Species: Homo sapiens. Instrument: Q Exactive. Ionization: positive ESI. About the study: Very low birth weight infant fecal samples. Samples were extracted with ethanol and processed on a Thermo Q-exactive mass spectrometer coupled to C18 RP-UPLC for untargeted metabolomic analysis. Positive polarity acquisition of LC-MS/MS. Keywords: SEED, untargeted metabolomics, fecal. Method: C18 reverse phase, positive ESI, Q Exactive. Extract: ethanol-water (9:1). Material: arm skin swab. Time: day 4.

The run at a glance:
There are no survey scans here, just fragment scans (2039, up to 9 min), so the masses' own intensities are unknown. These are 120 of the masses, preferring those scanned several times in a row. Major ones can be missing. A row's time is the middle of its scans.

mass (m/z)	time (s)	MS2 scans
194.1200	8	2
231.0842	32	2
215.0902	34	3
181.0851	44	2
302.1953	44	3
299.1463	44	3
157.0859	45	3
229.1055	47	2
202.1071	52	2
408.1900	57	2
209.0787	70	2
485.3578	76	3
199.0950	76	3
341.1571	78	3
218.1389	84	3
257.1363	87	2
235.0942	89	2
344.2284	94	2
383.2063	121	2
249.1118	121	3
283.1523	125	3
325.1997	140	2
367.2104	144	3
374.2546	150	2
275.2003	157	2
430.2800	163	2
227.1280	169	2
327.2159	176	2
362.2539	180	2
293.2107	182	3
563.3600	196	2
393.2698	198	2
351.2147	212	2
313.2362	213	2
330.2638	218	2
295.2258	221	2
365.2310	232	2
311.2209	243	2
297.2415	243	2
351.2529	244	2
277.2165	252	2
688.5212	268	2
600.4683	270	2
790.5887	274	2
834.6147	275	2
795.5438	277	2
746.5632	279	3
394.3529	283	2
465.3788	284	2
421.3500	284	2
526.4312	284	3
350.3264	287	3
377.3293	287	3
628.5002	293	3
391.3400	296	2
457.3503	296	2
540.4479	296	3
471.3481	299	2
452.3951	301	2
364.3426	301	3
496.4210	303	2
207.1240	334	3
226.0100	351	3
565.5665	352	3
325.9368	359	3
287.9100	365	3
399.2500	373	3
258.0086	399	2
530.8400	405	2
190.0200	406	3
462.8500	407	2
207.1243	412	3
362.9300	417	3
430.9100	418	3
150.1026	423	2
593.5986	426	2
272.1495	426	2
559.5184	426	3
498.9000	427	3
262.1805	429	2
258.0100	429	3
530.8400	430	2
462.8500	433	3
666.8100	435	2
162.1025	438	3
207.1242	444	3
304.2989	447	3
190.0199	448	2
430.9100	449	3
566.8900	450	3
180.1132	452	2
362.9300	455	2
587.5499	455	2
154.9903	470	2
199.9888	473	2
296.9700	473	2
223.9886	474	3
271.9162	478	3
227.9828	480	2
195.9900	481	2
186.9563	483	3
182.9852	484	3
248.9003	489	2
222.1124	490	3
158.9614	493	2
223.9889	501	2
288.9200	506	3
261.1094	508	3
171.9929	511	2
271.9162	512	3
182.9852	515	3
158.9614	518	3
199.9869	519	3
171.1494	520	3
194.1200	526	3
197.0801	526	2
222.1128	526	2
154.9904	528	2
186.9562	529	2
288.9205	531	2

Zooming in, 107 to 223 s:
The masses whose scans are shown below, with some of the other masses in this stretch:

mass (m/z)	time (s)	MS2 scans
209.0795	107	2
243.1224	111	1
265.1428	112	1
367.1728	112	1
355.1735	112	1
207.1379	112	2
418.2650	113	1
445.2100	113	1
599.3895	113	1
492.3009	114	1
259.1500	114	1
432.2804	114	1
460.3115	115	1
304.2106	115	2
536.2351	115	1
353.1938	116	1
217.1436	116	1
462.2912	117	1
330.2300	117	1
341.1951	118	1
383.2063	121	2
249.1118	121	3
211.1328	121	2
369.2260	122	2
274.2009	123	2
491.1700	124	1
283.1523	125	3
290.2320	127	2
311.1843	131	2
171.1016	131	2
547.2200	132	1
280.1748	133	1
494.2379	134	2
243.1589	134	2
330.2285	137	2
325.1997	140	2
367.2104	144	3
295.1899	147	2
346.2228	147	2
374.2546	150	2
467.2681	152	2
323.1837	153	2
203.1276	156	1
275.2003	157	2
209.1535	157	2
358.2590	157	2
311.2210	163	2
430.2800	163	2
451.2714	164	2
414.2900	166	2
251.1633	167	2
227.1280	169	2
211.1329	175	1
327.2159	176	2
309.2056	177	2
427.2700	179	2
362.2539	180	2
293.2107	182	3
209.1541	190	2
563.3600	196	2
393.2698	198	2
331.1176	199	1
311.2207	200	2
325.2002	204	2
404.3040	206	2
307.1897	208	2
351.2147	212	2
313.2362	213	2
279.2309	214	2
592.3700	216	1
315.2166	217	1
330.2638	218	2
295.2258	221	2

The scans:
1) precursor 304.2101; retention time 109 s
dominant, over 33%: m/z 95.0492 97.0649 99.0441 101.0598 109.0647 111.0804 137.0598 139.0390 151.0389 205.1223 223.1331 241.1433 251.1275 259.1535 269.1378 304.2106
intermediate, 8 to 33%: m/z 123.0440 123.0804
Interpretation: Neutral losses: C2H7N to 259.1535. Fragments with one fitting formula: 101.0598 C5H9O2+, 99.0441 C5H7O2+, 97.0649 C6H9O+, 95.0492 C6H7O+. Candidate ion formulas, none certain: C15H30NO5+ 0.19.

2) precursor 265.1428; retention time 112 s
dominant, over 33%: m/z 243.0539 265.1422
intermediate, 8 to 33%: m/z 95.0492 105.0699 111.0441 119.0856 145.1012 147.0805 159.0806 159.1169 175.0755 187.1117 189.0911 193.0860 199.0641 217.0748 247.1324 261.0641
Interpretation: Composition C15H21O4+; not identified further. A better scan would help confirm this. (p = 0.97).
Peaks:
- 265.1422: C15H21O4+ (precursor)
- 247.1324: C15H19O3+ (loss of H2O)
- 193.0860: C11H13O3+ (loss of C4H8O)
- 189.0911: C12H13O2+ (loss of C3H8O2)
- 187.1117: C13H15O+ (loss of C2H6O3)
- 175.0755: C11H11O2+ (loss of C4H10O2)
- 159.1169: C12H15+
- 159.0806: C11H11O+
- 147.0805: C10H11O+
- 145.1012: C11H13+
- 119.0856: C9H11+
- 111.0441: C6H7O2+
- 105.0699: C8H9+
- 95.0492: C6H7O+

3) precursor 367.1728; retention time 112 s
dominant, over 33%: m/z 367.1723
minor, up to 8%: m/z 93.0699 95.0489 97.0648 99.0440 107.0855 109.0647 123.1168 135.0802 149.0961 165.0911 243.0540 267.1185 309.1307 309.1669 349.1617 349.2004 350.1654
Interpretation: Tentative composition C17H28NaO7+. (p = 0.82).
Peaks:
- 367.1723: C17H28NaO7+ (precursor)
- 349.1617: C17H26NaO6+ (loss of H2O)
- 309.1669: C15H26NaO5+ (loss of C2H2O2)
- 309.1307: C14H22NaO6+ (loss of C3H6O)
- 165.0911: C10H13O2+
- 149.0961: C10H13O+
- 135.0802: C9H11O+
- 123.1168: C9H15+
- 109.0647: C7H9O+
- 107.0855: C8H11+
- 99.0440: C5H7O2+
- 97.0648: C6H9O+
- 95.0489: C6H7O+
- 93.0699: C7H9+

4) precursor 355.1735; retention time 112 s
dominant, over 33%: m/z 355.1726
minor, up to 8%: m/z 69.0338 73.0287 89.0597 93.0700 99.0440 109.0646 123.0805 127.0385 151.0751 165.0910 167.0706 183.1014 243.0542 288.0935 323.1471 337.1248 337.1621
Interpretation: Neutral losses: H2O to 337.1621, CH4O to 323.1471. Fragments with one fitting formula: 93.0700 C7H9+, 89.0597 C4H9O2+, 73.0287 C3H5O2+, 69.0338 C4H5O+.

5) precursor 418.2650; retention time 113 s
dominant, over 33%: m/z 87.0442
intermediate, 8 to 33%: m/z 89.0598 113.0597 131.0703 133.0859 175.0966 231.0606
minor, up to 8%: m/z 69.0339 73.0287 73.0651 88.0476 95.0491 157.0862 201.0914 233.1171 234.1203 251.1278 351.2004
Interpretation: C17H40NO10+; most likely C17H36O10 as [M+NH4]+. No structure assigned. (p = 0.74).
Ranked candidates for C17H36O10 [M+NH4]+:
- COC(O)COCCOCCOCCOCCOCCOCCOCCO: 0.16
- other: 0.84
Peaks:
- 351.2004: C16H31O8+
- 175.0966: C8H15O4+
- 133.0859: C6H13O3+
- 131.0703: C6H11O3+
- 113.0597: C6H9O2+
- 89.0598: C4H9O2+
- 87.0442: C4H7O2+
- 73.0287: C3H5O2+
- 69.0339: C4H5O+

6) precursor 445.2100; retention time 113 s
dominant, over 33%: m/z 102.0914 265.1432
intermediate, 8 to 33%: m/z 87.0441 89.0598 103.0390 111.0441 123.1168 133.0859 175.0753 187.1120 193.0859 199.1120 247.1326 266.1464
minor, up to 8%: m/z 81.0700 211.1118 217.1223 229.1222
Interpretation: [M+H]+ of C21H32O10; a weak lead is dihydrophaseic acid 4-O-glucoside, CC(C=CC1(O)C2(C)COC1(C)CC(OC1OC(CO)C(O)C(O)C1O)C2)=CC(=O)O or something close to it. (p = 0.56).
Ranked candidates for C21H32O10 [M+H]+:
- dihydrophaseic acid 4-O-glucoside, CC(C=CC1(O)C2(C)COC1(C)CC(OC1OC(CO)C(O)C(O)C1O)C2)=CC(=O)O: 0.27
- other: 0.73
Peaks:
- 265.1432: C15H21O4+
- 247.1326: C15H19O3+
- 229.1222: C15H17O2+
- 217.1223: C14H17O2+
- 211.1118: C15H15O+
- 199.1120: C14H15O+
- 193.0859: C11H13O3+
- 187.1120: C13H15O+
- 175.0753: C11H11O2+
- 133.0859: C6H13O3+
- 123.1168: C9H15+
- 111.0441: C6H7O2+
- 103.0390: C4H7O3+
- 89.0598: C4H9O2+
- 87.0441: C4H7O2+
- 81.0700: C6H9+

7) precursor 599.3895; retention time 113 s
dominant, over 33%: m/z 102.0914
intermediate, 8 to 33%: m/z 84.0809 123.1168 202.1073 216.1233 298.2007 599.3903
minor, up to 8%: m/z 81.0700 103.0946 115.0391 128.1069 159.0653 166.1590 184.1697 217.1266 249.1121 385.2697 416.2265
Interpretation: Fragments with one fitting formula: 123.1168 C9H15+, 102.0914 C5H12NO+, 84.0809 C5H10N+, 81.0700 C6H9+. Candidate ion formulas, none certain: C31H55N2O9+ 0.39.

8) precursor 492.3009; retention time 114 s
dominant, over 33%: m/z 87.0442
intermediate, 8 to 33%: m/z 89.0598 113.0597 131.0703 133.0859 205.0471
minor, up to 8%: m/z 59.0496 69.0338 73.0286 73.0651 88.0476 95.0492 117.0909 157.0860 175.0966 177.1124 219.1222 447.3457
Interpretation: [M+NH4]+ of C20H42O12; a weak lead is OCCOCCOCCOCCOCCOOCCOCCOCCOCCOCCO or something close to it. (p = 0.52). Class: Organooxygen compounds.
Ranked candidates for C20H42O12 [M+NH4]+:
- OCCOCCOCCOCCOCCOOCCOCCOCCOCCOCCO: 0.20
- other: 0.80
Peaks:
- 177.1124: C8H17O4+
- 175.0966: C8H15O4+
- 157.0860: C8H13O3+
- 133.0859: C6H13O3+
- 131.0703: C6H11O3+
- 113.0597: C6H9O2+
- 89.0598: C4H9O2+
- 87.0442: C4H7O2+
- 73.0286: C3H5O2+

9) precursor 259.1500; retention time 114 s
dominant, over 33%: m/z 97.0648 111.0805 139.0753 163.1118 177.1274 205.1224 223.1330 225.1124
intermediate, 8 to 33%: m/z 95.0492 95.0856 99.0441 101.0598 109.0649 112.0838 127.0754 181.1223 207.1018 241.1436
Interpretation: Fragments with one fitting formula: 95.0856 C7H11+.

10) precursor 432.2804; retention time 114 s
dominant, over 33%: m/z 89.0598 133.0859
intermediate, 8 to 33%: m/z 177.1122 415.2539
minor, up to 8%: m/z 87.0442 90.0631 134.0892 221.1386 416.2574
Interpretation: Likely Nonaethylene glycol, OCCOCCOCCOCCOCCOCCOCCOCCOCCO (C18H38O10, [M+NH4]+). (p = 0.88). Class: Organooxygen compounds.
Ranked candidates for C18H38O10 [M+NH4]+:
- Nonaethylene glycol, OCCOCCOCCOCCOCCOCCOCCOCCOCCO: 0.88
- other: 0.12
Peaks:
- 415.2539: C18H39O10+ (loss of NH3)
- 177.1122: C8H17O4+ from *CCOCCOCCOCCO
- 133.0859: C6H13O3+ from *CCOCCOCCO
- 89.0598: C4H9O2+ from *CCOCCO
- 87.0442: C4H7O2+

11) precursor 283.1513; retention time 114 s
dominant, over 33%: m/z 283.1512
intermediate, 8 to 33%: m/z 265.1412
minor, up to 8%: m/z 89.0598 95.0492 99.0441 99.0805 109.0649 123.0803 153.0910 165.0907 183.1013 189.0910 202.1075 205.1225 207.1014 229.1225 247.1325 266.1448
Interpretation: C13H24NaO5+; most likely C13H24O5 as [M+Na]+. No structure assigned. (p = 0.76).
Peaks:
- 283.1512: C13H24NaO5+ (precursor)
- 265.1412: C13H22NaO4+ (loss of H2O)
- 205.1225: C13H17O2+
- 183.1013: C10H15O3+
- 165.0907: C10H13O2+
- 109.0649: C7H9O+
- 99.0805: C6H11O+
- 99.0441: C5H7O2+
- 95.0492: C6H7O+

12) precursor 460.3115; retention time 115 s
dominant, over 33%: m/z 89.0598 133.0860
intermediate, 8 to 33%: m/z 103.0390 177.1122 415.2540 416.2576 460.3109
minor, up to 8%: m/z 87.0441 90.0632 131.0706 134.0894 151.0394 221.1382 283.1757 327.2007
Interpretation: [M+NH4]+ of C20H42O10; best candidate, uncertain: PEG-10EO, CCOCCOCCOCCOCCOCCOCCOCCOCCOCCO. (p = 0.55). Class: Organooxygen compounds.
Ranked candidates for C20H42O10 [M+NH4]+:
- PEG-10EO, CCOCCOCCOCCOCCOCCOCCOCCOCCOCCO: 0.55
- other: 0.45
Peaks:
- 460.3109: C20H46NO10+ (precursor)
- 415.2540: C18H39O10+ (loss of C2H7N)
- 221.1382: C10H21O5+
- 177.1122: C8H17O4+
- 133.0860: C6H13O3+
- 103.0390: C4H7O3+
- 89.0598: C4H9O2+
- 87.0441: C4H7O2+

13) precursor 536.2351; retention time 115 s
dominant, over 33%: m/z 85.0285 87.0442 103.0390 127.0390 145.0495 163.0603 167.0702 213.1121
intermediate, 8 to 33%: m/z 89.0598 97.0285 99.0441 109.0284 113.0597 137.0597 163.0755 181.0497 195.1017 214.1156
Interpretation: C23H38NO13+; most likely C23H34O13 as [M+NH4]+. No structure assigned. (p = 0.85).
Peaks:
- 213.1121: C11H17O4+
- 195.1017: C11H15O3+
- 181.0497: C9H9O4+
- 167.0702: C9H11O3+
- 163.0755: C10H11O2+
- 163.0603: C6H11O5+
- 145.0495: C6H9O4+
- 137.0597: C8H9O2+
- 127.0390: C6H7O3+
- 113.0597: C6H9O2+
- 109.0284: C6H5O2+
- 103.0390: C4H7O3+
- 99.0441: C5H7O2+
- 97.0285: C5H5O2+
- 89.0598: C4H9O2+
- 87.0442: C4H7O2+
- 85.0285: C4H5O2+

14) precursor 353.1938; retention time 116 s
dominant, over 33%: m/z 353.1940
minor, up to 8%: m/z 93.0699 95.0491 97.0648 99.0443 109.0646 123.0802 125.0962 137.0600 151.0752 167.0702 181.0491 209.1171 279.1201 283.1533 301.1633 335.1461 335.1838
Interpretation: Tentative composition C17H30NaO6+. A better scan would help confirm this. (p = 0.81).
Peaks:
- 353.1940: C17H30NaO6+ (precursor)
- 335.1838: C17H28NaO5+ (loss of H2O)
- 283.1533: C15H23O5+
- 279.1201: C13H20NaO5+ (loss of C4H10O)
- 209.1171: C12H17O3+
- 181.0491: C9H9O4+
- 167.0702: C9H11O3+
- 151.0752: C9H11O2+
- 137.0600: C8H9O2+
- 125.0962: C8H13O+
- 109.0646: C7H9O+
- 99.0443: C5H7O2+
- 97.0648: C6H9O+
- 95.0491: C6H7O+
- 93.0699: C7H9+

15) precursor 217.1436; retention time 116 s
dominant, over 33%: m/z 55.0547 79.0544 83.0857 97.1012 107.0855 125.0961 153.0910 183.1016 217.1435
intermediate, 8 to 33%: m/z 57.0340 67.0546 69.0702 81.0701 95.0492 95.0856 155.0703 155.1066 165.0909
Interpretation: Tentatively the lipid MG 8:0;O (C11H22O5, [M+H-H2O]+). (p = 0.74).
Peaks:
- 217.1435: C11H21O4+ (precursor)
- 183.1016: C10H15O3+
- 165.0909: C10H13O2+
- 155.1066: C9H15O2+ (loss of C2H6O2)
- 155.0703: C8H11O3+
- 153.0910: C9H13O2+
- 125.0961: C8H13O+ (loss of C3H8O3)
- 107.0855: C8H11+
- 97.1012: C7H13+
- 95.0856: C7H11+
- 95.0492: C6H7O+
- 83.0857: C6H11+
- 81.0701: C6H9+
- 79.0544: C6H7+
- 69.0702: C5H9+
- 67.0546: C5H7+
- 57.0340: C3H5O+
- 55.0547: C4H7+

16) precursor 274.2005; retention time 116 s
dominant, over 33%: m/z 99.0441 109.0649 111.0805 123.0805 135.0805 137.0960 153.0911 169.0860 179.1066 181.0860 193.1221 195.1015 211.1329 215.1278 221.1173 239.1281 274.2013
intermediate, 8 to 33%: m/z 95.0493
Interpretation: Tentative composition C14H28NO4+. (p = 0.78).
Peaks:
- 274.2013: C14H28NO4+ (precursor)
- 215.1278: C11H19O4+ (loss of C3H9N)
- 211.1329: C12H19O3+
- 193.1221: C12H17O2+
- 179.1066: C11H15O2+
- 137.0960: C9H13O+
- 135.0805: C9H11O+
- 111.0805: C7H11O+
- 109.0649: C7H9O+
- 99.0441: C5H7O2+
- 95.0493: C6H7O+

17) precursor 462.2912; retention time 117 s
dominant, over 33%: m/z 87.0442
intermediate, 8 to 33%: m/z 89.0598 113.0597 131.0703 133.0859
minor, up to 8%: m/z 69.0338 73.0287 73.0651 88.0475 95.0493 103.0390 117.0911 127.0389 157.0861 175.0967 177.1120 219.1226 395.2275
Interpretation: C19H44NO11+; most likely C19H40O11 as [M+NH4]+. No structure assigned. (p = 0.75). Class: Organooxygen compounds.
Ranked candidates for C19H40O11 [M+NH4]+:
- COC(O)COCCOCCOCCOCCOCCOCCOCCOCCO: 0.18
- OCCOCCOCCOCCOCCOCCOCCOCCOCCOCO: 0.05
- other: 0.77
Peaks:
- 219.1226: C10H19O5+
- 175.0967: C8H15O4+
- 133.0859: C6H13O3+
- 131.0703: C6H11O3+
- 113.0597: C6H9O2+
- 103.0390: C4H7O3+
- 89.0598: C4H9O2+
- 87.0442: C4H7O2+
- 73.0287: C3H5O2+

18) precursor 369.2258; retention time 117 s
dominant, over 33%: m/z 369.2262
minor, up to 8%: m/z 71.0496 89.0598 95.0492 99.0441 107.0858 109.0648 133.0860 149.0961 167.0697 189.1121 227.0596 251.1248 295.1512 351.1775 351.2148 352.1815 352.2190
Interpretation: Tentative composition C20H33O6+. (p = 0.63).
Peaks:
- 369.2262: C20H33O6+ (precursor)
- 351.2148: C20H31O5+ (loss of H2O)
- 189.1121: C9H17O4+
- 167.0697: C9H11O3+
- 149.0961: C10H13O+
- 133.0860: C6H13O3+
- 109.0648: C7H9O+
- 107.0858: C8H11+
- 99.0441: C5H7O2+
- 95.0492: C6H7O+
- 89.0598: C4H9O2+
- 71.0496: C4H7O+

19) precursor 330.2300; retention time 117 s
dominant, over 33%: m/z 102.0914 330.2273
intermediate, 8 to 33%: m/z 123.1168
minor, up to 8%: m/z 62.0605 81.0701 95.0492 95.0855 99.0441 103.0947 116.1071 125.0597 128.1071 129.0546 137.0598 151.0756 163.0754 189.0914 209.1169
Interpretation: Fragments with one fitting formula: 123.1168 C9H15+, 102.0914 C5H12NO+, 81.0701 C6H9+, 62.0605 C2H8NO+. Candidate ion formulas, none certain: C16H33N3O2P+ 0.24.

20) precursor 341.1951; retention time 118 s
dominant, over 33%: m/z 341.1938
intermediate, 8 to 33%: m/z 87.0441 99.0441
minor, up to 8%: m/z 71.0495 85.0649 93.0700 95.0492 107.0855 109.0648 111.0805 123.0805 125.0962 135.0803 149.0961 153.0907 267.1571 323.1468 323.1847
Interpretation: Composition C18H29O6+; not identified further. A better scan would help confirm this. (p = 0.92).
Peaks:
- 341.1938: C18H29O6+ (precursor)
- 323.1847: C18H27O5+ (loss of H2O)
- 153.0907: C9H13O2+
- 149.0961: C10H13O+
- 135.0803: C9H11O+
- 125.0962: C8H13O+
- 111.0805: C7H11O+
- 109.0648: C7H9O+
- 107.0855: C8H11+
- 99.0441: C5H7O2+
- 95.0492: C6H7O+
- 93.0700: C7H9+
- 87.0441: C4H7O2+
- 85.0649: C5H9O+
- 71.0495: C4H7O+

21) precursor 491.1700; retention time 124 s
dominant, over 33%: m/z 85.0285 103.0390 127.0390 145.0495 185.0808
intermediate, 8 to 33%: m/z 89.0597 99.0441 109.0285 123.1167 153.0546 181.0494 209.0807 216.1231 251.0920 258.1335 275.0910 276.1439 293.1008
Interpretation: Fragments with one fitting formula: 123.1167 C9H15+, 109.0285 C6H5O2+, 103.0390 C4H7O3+, 99.0441 C5H7O2+, 89.0597 C4H9O2+, 85.0285 C4H5O2+.

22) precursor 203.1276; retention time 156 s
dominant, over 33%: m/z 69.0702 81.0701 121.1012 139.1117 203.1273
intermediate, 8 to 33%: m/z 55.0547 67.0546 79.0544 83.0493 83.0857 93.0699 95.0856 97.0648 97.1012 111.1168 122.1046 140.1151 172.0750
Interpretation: [M+H]+ of C10H18O4; best candidate, uncertain: Sebacic acid, O=C(O)CCCCCCCCC(=O)O. (p = 0.50). Class: Fatty Acyls.
Ranked candidates for C10H18O4 [M+H]+:
- Sebacic acid, O=C(O)CCCCCCCCC(=O)O: 0.50
- other: 0.50
Peaks:
- 203.1273: C10H19O4+ (precursor)
- 139.1117: C9H15O+ (loss of CH2O2 + H2O)
- 111.1168: C8H15+ (loss of C2H4O4)
- 97.1012: C7H13+
- 97.0648: C6H9O+
- 95.0856: C7H11+
- 93.0699: C7H9+
- 83.0857: C6H11+
- 83.0493: C5H7O+
- 81.0701: C6H9+
- 79.0544: C6H7+
- 69.0702: C5H9+
- 67.0546: C5H7+
- 55.0547: C4H7+

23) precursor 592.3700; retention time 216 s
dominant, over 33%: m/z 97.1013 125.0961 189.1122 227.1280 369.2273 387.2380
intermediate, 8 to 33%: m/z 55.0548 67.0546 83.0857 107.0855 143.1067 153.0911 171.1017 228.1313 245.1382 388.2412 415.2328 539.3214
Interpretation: C29H54NO11+; most likely C29H50O11 as [M+NH4]+. No structure assigned. (p = 1.00).
Peaks:
- 539.3214: C29H47O9+ (loss of 2 H2O + NH3)
- 415.2328: C21H35O8+
- 387.2380: C20H35O7+
- 369.2273: C20H33O6+
- 245.1382: C12H21O5+
- 227.1280: C12H19O4+
- 189.1122: C9H17O4+
- 171.1017: C9H15O3+
- 153.0911: C9H13O2+
- 143.1067: C8H15O2+
- 125.0961: C8H13O+
- 107.0855: C8H11+
- 97.1013: C7H13+
- 83.0857: C6H11+
- 67.0546: C5H7+
- 55.0548: C4H7+

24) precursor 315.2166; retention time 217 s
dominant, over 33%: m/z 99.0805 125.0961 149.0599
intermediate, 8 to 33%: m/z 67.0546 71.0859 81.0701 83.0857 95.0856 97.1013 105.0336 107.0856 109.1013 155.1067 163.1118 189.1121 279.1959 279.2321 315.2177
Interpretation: Tentative composition C17H31O5+. (p = 0.81).
Peaks:
- 315.2177: C17H31O5+ (precursor)
- 279.1959: C17H27O3+ (loss of 2 H2O)
- 189.1121: C9H17O4+
- 163.1118: C11H15O+
- 155.1067: C9H15O2+
- 149.0599: C9H9O2+
- 125.0961: C8H13O+
- 109.1013: C8H13+
- 107.0856: C8H11+
- 105.0336: C7H5O+
- 99.0805: C6H11O+
- 97.1013: C7H13+
- 95.0856: C7H11+
- 83.0857: C6H11+
- 81.0701: C6H9+
- 71.0859: C5H11+
- 67.0546: C5H7+

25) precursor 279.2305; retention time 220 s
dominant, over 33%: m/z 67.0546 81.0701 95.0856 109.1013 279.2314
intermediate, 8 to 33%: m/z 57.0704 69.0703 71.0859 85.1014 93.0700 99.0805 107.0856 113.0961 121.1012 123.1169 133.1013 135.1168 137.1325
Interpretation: Composition C18H31O2+; not identified further. (p = 1.00). Class: Fatty Acyls.
Peaks:
- 279.2314: C18H31O2+ (precursor)
- 137.1325: C10H17+
- 135.1168: C10H15+
- 133.1013: C10H13+
- 123.1169: C9H15+
- 113.0961: C7H13O+
- 109.1013: C8H13+
- 107.0856: C8H11+
- 99.0805: C6H11O+
- 95.0856: C7H11+
- 93.0700: C7H9+
- 85.1014: C6H13+
- 81.0701: C6H9+
- 71.0859: C5H11+
- 69.0703: C5H9+
- 67.0546: C5H7+
- 57.0704: C4H9+

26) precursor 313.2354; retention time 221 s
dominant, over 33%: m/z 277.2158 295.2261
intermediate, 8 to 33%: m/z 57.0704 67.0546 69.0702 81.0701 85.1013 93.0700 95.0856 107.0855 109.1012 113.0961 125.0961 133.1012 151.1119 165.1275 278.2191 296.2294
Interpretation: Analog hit: FA 18:2;O3 | [M+H-H2O]+ | delta +2.0157 | +H2. That gives C18H33O4+. The link is tentative.
Peaks:
- 295.2261: C18H31O3+ (loss of H2O)
- 277.2158: C18H29O2+ (loss of 2 H2O)
- 165.1275: C11H17O+
- 151.1119: C10H15O+
- 133.1012: C10H13+
- 125.0961: C8H13O+
- 113.0961: C7H13O+
- 109.1012: C8H13+
- 107.0855: C8H11+
- 95.0856: C7H11+
- 93.0700: C7H9+
- 85.1013: C6H13+
- 81.0701: C6H9+
- 69.0702: C5H9+
- 67.0546: C5H7+
- 57.0704: C4H9+

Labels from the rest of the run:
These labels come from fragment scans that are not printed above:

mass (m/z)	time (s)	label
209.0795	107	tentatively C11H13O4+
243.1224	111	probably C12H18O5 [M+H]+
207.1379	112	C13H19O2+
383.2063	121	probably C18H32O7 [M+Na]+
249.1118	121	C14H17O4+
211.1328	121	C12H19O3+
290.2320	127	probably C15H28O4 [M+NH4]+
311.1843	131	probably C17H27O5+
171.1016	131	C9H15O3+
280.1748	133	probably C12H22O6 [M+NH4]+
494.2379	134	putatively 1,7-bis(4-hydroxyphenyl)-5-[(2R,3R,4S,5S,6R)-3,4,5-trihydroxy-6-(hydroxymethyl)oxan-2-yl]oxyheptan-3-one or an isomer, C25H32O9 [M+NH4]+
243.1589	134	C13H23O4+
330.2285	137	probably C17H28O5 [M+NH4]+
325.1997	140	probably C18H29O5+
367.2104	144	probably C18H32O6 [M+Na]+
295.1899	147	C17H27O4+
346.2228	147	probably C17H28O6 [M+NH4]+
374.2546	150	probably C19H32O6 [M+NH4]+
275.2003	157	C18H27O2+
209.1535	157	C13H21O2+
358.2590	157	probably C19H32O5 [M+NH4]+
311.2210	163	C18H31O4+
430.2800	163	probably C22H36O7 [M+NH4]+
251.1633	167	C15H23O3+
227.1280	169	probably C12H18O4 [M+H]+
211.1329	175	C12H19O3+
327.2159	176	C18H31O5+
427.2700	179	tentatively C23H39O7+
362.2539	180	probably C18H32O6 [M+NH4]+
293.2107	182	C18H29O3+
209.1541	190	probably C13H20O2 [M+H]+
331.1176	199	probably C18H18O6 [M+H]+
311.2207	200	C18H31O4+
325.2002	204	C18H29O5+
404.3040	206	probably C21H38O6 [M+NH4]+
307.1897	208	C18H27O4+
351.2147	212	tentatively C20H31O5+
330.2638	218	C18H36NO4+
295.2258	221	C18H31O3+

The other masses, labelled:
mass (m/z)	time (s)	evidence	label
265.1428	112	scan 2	probably C15H21O4+
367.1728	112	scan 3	tentatively C17H28NaO7+
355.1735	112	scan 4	no label
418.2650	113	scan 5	probably C17H36O10 [M+NH4]+
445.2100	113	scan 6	tentatively dihydrophaseic acid 4-O-glucoside or an isomer, C21H32O10 [M+H]+
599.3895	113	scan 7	no label
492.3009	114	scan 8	tentatively OCCOCCOCCOCCOCCOOCCOCCOCCOCCOCCO or an isomer, C20H42O12 [M+NH4]+, usually a lab contaminant
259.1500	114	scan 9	no label
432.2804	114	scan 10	likely Nonaethylene glycol, C18H38O10 [M+NH4]+, usually a lab contaminant
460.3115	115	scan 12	tentatively PEG-10EO, C20H42O10 [M+NH4]+, usually a lab contaminant
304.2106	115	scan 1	no label
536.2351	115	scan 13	probably C23H34O13 [M+NH4]+
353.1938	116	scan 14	tentatively C17H30NaO6+
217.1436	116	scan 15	tentatively MG 8:0;O, C11H22O5 [M+H-H2O]+
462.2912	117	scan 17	probably C19H40O11 [M+NH4]+
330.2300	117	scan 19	no label
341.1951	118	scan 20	probably C18H29O6+
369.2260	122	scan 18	tentatively C20H33O6+
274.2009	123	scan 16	tentatively C14H28NO4+
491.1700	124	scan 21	no label
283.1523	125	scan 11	probably C13H24O5 [M+Na]+
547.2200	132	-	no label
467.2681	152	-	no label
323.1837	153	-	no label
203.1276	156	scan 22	tentatively Sebacic acid, C10H18O4 [M+H]+
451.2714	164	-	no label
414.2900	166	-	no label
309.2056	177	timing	probably [M+H-2H2O]+ of the molecule that gives 362.2539 (C18H32O6)
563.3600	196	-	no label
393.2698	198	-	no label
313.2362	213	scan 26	C18H33O4+
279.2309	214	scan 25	C18H31O2+
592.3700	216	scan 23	probably C29H50O11 [M+NH4]+
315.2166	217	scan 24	tentatively C17H31O5+

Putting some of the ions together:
- At 180 s, 2 masses probably come from one molecule, C18H32O6: 362.2539 [M+NH4]+ and 309.2056 [M+H-2H2O]+.